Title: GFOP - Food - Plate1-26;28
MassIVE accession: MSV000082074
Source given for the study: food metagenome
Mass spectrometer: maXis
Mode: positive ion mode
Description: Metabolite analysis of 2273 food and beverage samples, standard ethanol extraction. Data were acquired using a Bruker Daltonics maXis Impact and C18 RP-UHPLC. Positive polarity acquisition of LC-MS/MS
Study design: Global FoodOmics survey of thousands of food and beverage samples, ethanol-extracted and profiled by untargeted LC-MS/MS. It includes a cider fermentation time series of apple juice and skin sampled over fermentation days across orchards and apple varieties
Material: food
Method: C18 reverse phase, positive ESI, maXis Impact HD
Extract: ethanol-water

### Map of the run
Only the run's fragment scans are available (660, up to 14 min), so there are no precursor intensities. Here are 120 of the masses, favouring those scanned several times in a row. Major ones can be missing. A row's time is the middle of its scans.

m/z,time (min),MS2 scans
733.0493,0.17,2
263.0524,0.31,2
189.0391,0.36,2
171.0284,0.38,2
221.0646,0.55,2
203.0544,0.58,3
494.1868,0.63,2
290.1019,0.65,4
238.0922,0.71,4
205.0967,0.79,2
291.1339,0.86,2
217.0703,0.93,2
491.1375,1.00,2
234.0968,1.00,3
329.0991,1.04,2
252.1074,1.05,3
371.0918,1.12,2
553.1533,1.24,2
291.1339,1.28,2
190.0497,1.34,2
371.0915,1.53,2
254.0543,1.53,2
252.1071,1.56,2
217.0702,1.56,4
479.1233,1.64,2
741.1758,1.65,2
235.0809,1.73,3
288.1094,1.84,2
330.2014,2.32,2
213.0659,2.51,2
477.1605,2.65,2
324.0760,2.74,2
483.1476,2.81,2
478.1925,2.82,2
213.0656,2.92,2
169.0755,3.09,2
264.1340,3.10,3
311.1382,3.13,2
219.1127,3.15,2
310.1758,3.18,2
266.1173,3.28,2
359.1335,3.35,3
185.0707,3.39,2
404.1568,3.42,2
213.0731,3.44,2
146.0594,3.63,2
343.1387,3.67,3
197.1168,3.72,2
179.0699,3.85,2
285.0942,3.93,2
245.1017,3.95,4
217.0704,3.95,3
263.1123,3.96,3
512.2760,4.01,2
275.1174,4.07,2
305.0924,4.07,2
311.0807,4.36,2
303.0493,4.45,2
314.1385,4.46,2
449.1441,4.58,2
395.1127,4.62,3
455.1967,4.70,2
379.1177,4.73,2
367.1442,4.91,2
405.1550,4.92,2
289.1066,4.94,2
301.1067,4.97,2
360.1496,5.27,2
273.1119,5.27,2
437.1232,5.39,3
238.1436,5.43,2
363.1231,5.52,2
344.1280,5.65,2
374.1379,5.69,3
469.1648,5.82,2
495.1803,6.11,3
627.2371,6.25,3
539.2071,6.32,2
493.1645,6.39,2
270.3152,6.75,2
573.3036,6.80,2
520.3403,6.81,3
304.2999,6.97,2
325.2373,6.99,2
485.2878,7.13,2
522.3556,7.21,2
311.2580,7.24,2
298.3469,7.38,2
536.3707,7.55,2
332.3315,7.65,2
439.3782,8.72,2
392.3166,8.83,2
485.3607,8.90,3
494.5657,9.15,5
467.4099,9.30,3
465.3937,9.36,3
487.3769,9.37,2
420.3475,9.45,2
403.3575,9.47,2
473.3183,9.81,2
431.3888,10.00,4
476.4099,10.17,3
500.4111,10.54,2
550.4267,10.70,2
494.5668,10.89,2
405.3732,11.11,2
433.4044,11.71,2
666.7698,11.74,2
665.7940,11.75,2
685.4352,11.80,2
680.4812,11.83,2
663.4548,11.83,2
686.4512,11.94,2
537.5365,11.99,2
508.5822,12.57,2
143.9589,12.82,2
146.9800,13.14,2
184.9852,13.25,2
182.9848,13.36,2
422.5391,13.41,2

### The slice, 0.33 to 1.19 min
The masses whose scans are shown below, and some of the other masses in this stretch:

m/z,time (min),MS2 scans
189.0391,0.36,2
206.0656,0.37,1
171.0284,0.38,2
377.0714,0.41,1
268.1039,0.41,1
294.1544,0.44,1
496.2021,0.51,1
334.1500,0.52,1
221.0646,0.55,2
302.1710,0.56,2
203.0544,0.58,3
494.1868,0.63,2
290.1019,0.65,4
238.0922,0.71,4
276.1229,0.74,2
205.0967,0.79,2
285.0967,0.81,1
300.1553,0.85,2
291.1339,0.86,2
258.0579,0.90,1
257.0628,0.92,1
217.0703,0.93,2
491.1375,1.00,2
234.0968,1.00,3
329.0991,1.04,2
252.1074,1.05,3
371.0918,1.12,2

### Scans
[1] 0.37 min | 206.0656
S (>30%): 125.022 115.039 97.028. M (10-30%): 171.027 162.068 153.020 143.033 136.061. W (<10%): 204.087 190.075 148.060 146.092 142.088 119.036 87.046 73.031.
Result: Ion formula C7H12NO6+; adduct and structure open.
Peaks: m/z 97.028 C5H5O2+; m/z 115.039 C5H7O3+; m/z 125.022 C6H5O3+; m/z 143.033 C6H7O4+; m/z 148.060 C5H10NO4+; m/z 171.027 C7H7O5+

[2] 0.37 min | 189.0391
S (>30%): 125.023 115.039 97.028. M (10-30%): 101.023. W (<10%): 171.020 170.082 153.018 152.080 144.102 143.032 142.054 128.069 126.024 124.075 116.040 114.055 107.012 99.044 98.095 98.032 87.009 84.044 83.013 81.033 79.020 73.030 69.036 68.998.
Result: Ion formula C7H9O6+; adduct and structure open.
Peaks: m/z 81.033 C5H5O+; m/z 83.013 C4H3O2+; m/z 97.028 C5H5O2+; m/z 101.023 C4H5O3+; m/z 115.039 C5H7O3+; m/z 125.023 C6H5O3+; m/z 153.018 C7H5O4+

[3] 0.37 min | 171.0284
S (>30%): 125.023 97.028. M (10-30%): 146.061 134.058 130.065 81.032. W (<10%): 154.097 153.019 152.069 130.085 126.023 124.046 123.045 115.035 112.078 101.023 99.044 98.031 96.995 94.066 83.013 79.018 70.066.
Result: Likely formula C7H6O5 ([M+H]+, ion C7H7O5+).
Peaks: m/z 79.018 C5H3O+; m/z 81.032 C5H5O+; m/z 83.013 C4H3O2+; m/z 97.028 C5H5O2+; m/z 99.044 C5H7O2+; m/z 101.023 C4H5O3+; m/z 125.023 C6H5O3+; m/z 153.019 C7H5O4+

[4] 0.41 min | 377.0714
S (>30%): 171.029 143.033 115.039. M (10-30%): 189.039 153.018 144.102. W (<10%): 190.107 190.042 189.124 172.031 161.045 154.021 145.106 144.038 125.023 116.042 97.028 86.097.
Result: Tentative composition C14H17O12+.
Peaks: m/z 97.028 C5H5O2+; m/z 115.039 C5H7O3+; m/z 125.023 C6H5O3+; m/z 143.033 C6H7O4+; m/z 153.018 C7H5O4+; m/z 171.029 C7H7O5+; m/z 189.039 C7H9O6+

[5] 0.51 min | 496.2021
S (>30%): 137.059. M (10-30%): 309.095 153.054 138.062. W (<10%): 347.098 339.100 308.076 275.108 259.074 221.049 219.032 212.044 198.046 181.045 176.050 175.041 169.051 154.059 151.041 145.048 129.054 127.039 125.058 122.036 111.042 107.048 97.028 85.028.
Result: Tentative composition C20H34NO13+.
Peaks: m/z 137.059 C8H9O2+; m/z 145.048 C6H9O4+; m/z 153.054 C8H9O3+

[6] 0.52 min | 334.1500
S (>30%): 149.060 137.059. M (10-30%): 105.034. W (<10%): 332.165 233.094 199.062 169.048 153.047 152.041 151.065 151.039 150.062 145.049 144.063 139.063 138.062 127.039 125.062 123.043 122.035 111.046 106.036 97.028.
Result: Likely 2-Hydroxy-4-(2-hydroxyethyl)phenyl-beta-D-glucopyranoside, OCCc1ccc(OC2OC(CO)C(O)C(O)C2O)c(O)c1 or a close isomer (C14H20O8, [M+NH4]+).
Peaks: m/z 105.034 C7H5O+; m/z 137.059 C8H9O2+; m/z 149.060 C9H9O2+

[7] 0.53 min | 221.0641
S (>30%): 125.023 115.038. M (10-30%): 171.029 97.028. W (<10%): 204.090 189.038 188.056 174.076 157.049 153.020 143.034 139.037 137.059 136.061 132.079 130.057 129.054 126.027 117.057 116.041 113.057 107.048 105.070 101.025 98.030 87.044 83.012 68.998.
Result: Likely formula C8H12O7 ([M+H]+, ion C8H13O7+).
Peaks: m/z 83.012 C4H3O2+; m/z 97.028 C5H5O2+; m/z 115.038 C5H7O3+; m/z 125.023 C6H5O3+; m/z 129.054 C6H9O3+; m/z 143.034 C6H7O4+; m/z 157.049 C7H9O4+; m/z 171.029 C7H7O5+

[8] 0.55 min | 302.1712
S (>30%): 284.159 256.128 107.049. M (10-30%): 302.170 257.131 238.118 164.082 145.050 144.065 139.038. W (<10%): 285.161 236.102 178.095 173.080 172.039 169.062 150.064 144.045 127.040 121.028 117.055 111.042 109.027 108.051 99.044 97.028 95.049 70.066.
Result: Level 4: C13H23N3O5 | [M+H]+.
Peaks: m/z 70.066 C4H8N+; m/z 95.049 C6H7O+; m/z 97.028 C5H5O2+; m/z 99.044 C5H7O2+; m/z 107.049 C7H7O+; m/z 117.055 C5H9O3+; m/z 121.028 C7H5O2+; m/z 139.038 C7H7O3+; m/z 144.045 C9H6NO+; m/z 144.065 C6H10NO3+; m/z 145.050 C6H9O4+; m/z 164.082 C10H12O2+•; m/z 173.080 C8H13O4+; m/z 236.102 C11H14N3O3+; m/z 238.118 C11H16N3O3+; m/z 256.128 C11H18N3O4+; m/z 284.159 C13H22N3O4+; m/z 302.170 C13H24N3O5+ (precursor)

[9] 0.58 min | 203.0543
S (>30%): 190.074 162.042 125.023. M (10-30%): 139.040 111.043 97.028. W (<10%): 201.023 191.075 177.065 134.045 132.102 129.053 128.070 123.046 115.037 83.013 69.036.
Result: Tentative composition C8H11O6+. This ion alone may not settle the call. Some main peaks are unassigned, so the spectrum may be mixed.

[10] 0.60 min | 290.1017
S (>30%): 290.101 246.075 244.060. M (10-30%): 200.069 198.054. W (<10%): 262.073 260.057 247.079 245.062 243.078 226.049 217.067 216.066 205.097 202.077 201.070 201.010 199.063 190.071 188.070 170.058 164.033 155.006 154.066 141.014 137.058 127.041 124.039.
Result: Likely formula C15H15NO5 ([M+H]+, ion C15H16NO5+).
Peaks: m/z 124.039 C6H6NO2+; m/z 137.058 C8H9O2+; m/z 188.070 C11H10NO2+; m/z 190.071 C7H12NO5+; m/z 198.054 C12H8NO2+; m/z 200.069 C12H10NO2+; m/z 226.049 C13H8NO3+; m/z 244.060 C13H10NO4+; m/z 246.075 C13H12NO4+; m/z 290.101 C15H16NO5+ (precursor)

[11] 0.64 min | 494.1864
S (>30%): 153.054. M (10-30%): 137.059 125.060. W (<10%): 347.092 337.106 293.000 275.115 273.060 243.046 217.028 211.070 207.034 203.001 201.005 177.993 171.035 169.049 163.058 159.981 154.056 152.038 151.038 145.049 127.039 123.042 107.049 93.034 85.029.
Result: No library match. No confident formula. Small ions: 153.054 C8H9O3+, 125.060 C7H9O2+, 93.034 C6H5O+.

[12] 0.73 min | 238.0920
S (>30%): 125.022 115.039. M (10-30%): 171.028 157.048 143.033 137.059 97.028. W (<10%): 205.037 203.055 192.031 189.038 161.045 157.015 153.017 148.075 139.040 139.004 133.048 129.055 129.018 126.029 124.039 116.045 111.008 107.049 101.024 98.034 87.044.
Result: Likely formula C8H12O7 ([M+NH4]+, ion C8H16NO7+).
Peaks: m/z 87.044 C4H7O2+; m/z 97.028 C5H5O2+; m/z 115.039 C5H7O3+; m/z 125.022 C6H5O3+; m/z 143.033 C6H7O4+; m/z 153.017 C7H5O4+; m/z 171.028 C7H7O5+

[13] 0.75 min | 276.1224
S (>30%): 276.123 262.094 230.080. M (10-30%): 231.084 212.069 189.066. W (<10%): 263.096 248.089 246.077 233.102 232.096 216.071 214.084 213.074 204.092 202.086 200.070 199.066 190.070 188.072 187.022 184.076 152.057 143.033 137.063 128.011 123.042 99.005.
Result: Likely formula C15H17NO4 ([M+H]+, ion C15H18NO4+).
Peaks: m/z 143.033 C6H7O4+; m/z 184.076 C12H10NO+; m/z 200.070 C12H10NO2+; m/z 202.086 C12H12NO2+; m/z 230.080 C13H12NO3+; m/z 232.096 C13H14NO3+; m/z 276.123 C15H18NO4+ (precursor)

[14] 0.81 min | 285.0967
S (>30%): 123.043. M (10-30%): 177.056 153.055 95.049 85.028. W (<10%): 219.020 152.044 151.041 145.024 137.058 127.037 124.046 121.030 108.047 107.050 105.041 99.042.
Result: Likely formula C13H16O7 ([M+H]+, ion C13H17O7+).
Peaks: m/z 85.028 C4H5O2+; m/z 95.049 C6H7O+; m/z 107.050 C7H7O+; m/z 123.043 C7H7O2+; m/z 153.055 C8H9O3+

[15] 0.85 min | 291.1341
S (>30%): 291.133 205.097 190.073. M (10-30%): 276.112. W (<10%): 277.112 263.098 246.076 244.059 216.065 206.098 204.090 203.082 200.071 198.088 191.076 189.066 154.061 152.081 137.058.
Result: Tentative composition C15H19N2O4+. This ion alone may not settle the call.
Peaks: m/z 189.066 C10H9N2O2+; m/z 190.073 C10H10N2O2+•; m/z 198.088 C10H14O4+•; m/z 200.071 C12H10NO2+; m/z 205.097 C11H13N2O2+; m/z 216.065 C12H10NO3+; m/z 246.076 C13H12NO4+; m/z 291.133 C15H19N2O4+ (precursor)

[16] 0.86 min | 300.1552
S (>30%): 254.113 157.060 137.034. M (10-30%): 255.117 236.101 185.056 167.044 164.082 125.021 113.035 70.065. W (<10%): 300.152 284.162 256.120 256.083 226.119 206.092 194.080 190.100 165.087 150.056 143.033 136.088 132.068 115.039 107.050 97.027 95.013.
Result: Tentative composition C13H22N3O5+.
Peaks: m/z 70.065 C4H8N+; m/z 95.013 C5H3O2+; m/z 97.027 C5H5O2+; m/z 107.050 C7H7O+; m/z 113.035 C4H5N2O2+; m/z 115.039 C5H7O3+; m/z 125.021 C4H3N3O2+•; m/z 137.034 C6H5N2O2+; m/z 143.033 C6H7O4+; m/z 157.060 C6H9N2O3+; m/z 164.082 C8H10N3O+; m/z 167.044 C7H7N2O3+; m/z 185.056 C7H9N2O4+; m/z 194.080 C10H12NO3+; m/z 206.092 C10H12N3O2+; m/z 226.119 C10H16N3O3+; m/z 254.113 C11H16N3O4+; m/z 300.152 C13H22N3O5+ (precursor)

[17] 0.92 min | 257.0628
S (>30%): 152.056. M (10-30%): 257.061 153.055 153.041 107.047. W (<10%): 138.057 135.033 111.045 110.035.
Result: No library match. No confident formula.

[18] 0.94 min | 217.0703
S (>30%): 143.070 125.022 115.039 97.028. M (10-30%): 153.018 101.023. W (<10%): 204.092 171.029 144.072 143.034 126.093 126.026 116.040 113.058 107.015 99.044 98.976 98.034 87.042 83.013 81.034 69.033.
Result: Likely formula C9H12O6 ([M+H]+, ion C9H13O6+).
Peaks: m/z 97.028 C5H5O2+; m/z 101.023 C4H5O3+; m/z 115.039 C5H7O3+; m/z 125.022 C6H5O3+; m/z 143.034 C6H7O4+; m/z 143.070 C7H11O3+; m/z 153.018 C7H5O4+; m/z 171.029 C7H7O5+

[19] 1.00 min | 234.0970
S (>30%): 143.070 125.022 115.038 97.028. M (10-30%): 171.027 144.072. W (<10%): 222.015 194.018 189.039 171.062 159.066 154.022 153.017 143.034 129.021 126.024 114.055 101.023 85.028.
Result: Appears at about the same time as scan 18, and together they fit one molecule, C9H12O6, as [M+H]+ there and [M+NH4]+ here. That would make the ion C9H16NO6+.
Peaks: m/z 97.028 C5H5O2+; m/z 101.023 C4H5O3+; m/z 115.038 C5H7O3+; m/z 125.022 C6H5O3+; m/z 143.034 C6H7O4+; m/z 143.070 C7H11O3+; m/z 153.017 C7H5O4+; m/z 189.039 C7H9O6+

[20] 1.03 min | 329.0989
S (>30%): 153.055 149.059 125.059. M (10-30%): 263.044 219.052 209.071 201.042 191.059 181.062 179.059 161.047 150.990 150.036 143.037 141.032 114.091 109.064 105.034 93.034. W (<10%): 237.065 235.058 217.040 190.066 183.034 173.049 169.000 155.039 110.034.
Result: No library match. No confident formula. Small ions: 153.055 C8H9O3+, 125.059 C7H9O2+, 114.091 C6H12NO+, 109.064 C7H9O+, 93.034 C6H5O+.

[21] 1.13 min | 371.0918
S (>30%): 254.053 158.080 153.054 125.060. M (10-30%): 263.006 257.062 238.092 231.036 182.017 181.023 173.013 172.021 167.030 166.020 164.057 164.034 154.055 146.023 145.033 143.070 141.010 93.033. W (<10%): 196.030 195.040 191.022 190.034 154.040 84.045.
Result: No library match. No confident formula. Small ions: 143.070 C7H11O3+, 125.060 C7H9O2+, 84.045 C4H6NO+.

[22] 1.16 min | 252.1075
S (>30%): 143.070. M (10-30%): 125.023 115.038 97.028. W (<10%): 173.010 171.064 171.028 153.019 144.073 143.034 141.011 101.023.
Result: Ion formula C9H18NO7+; adduct and structure open.
Peaks: m/z 97.028 C5H5O2+; m/z 115.038 C5H7O3+; m/z 125.023 C6H5O3+; m/z 143.034 C6H7O4+; m/z 143.070 C7H11O3+; m/z 171.028 C7H7O5+

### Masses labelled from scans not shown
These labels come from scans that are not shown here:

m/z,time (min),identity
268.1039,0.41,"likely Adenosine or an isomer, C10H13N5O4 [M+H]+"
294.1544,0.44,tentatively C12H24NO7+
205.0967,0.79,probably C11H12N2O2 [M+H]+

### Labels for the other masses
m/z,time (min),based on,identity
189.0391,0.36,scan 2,C7H9O6+
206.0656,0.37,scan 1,C7H12NO6+
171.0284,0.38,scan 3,probably C7H6O5 [M+H]+
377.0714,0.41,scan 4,tentatively C14H17O12+
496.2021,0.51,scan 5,tentatively C20H34NO13+
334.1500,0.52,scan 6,"likely 2-Hydroxy-4-(2-hydroxyethyl)phenyl-beta-D-glucopyranoside or an isomer, C14H20O8 [M+NH4]+"
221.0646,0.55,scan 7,probably C8H12O7 [M+H]+
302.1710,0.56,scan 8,probably C13H23N3O5 [M+H]+
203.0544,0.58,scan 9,tentatively C8H11O6+ (the spectrum may be mixed)
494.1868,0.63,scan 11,unlabelled
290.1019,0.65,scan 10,probably C15H15NO5 [M+H]+
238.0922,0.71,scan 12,probably C8H12O7 [M+NH4]+
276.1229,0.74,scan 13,probably C15H17NO4 [M+H]+
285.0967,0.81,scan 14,probably C13H16O7 [M+H]+
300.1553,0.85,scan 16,tentatively C13H22N3O5+
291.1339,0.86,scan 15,tentatively C15H19N2O4+
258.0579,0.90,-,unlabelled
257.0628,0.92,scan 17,unlabelled
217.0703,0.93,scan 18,probably C9H12O6 [M+H]+
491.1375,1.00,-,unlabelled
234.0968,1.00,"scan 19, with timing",probably [M+NH4]+ of the molecule that gives 217.0703 (C9H12O6)
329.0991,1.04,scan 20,unlabelled
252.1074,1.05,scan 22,C9H18NO7+
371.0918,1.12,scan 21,unlabelled

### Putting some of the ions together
- At 0.93 min, 2 masses probably come from one molecule, C9H12O6: 217.0703 [M+H]+ and 234.0968 [M+NH4]+.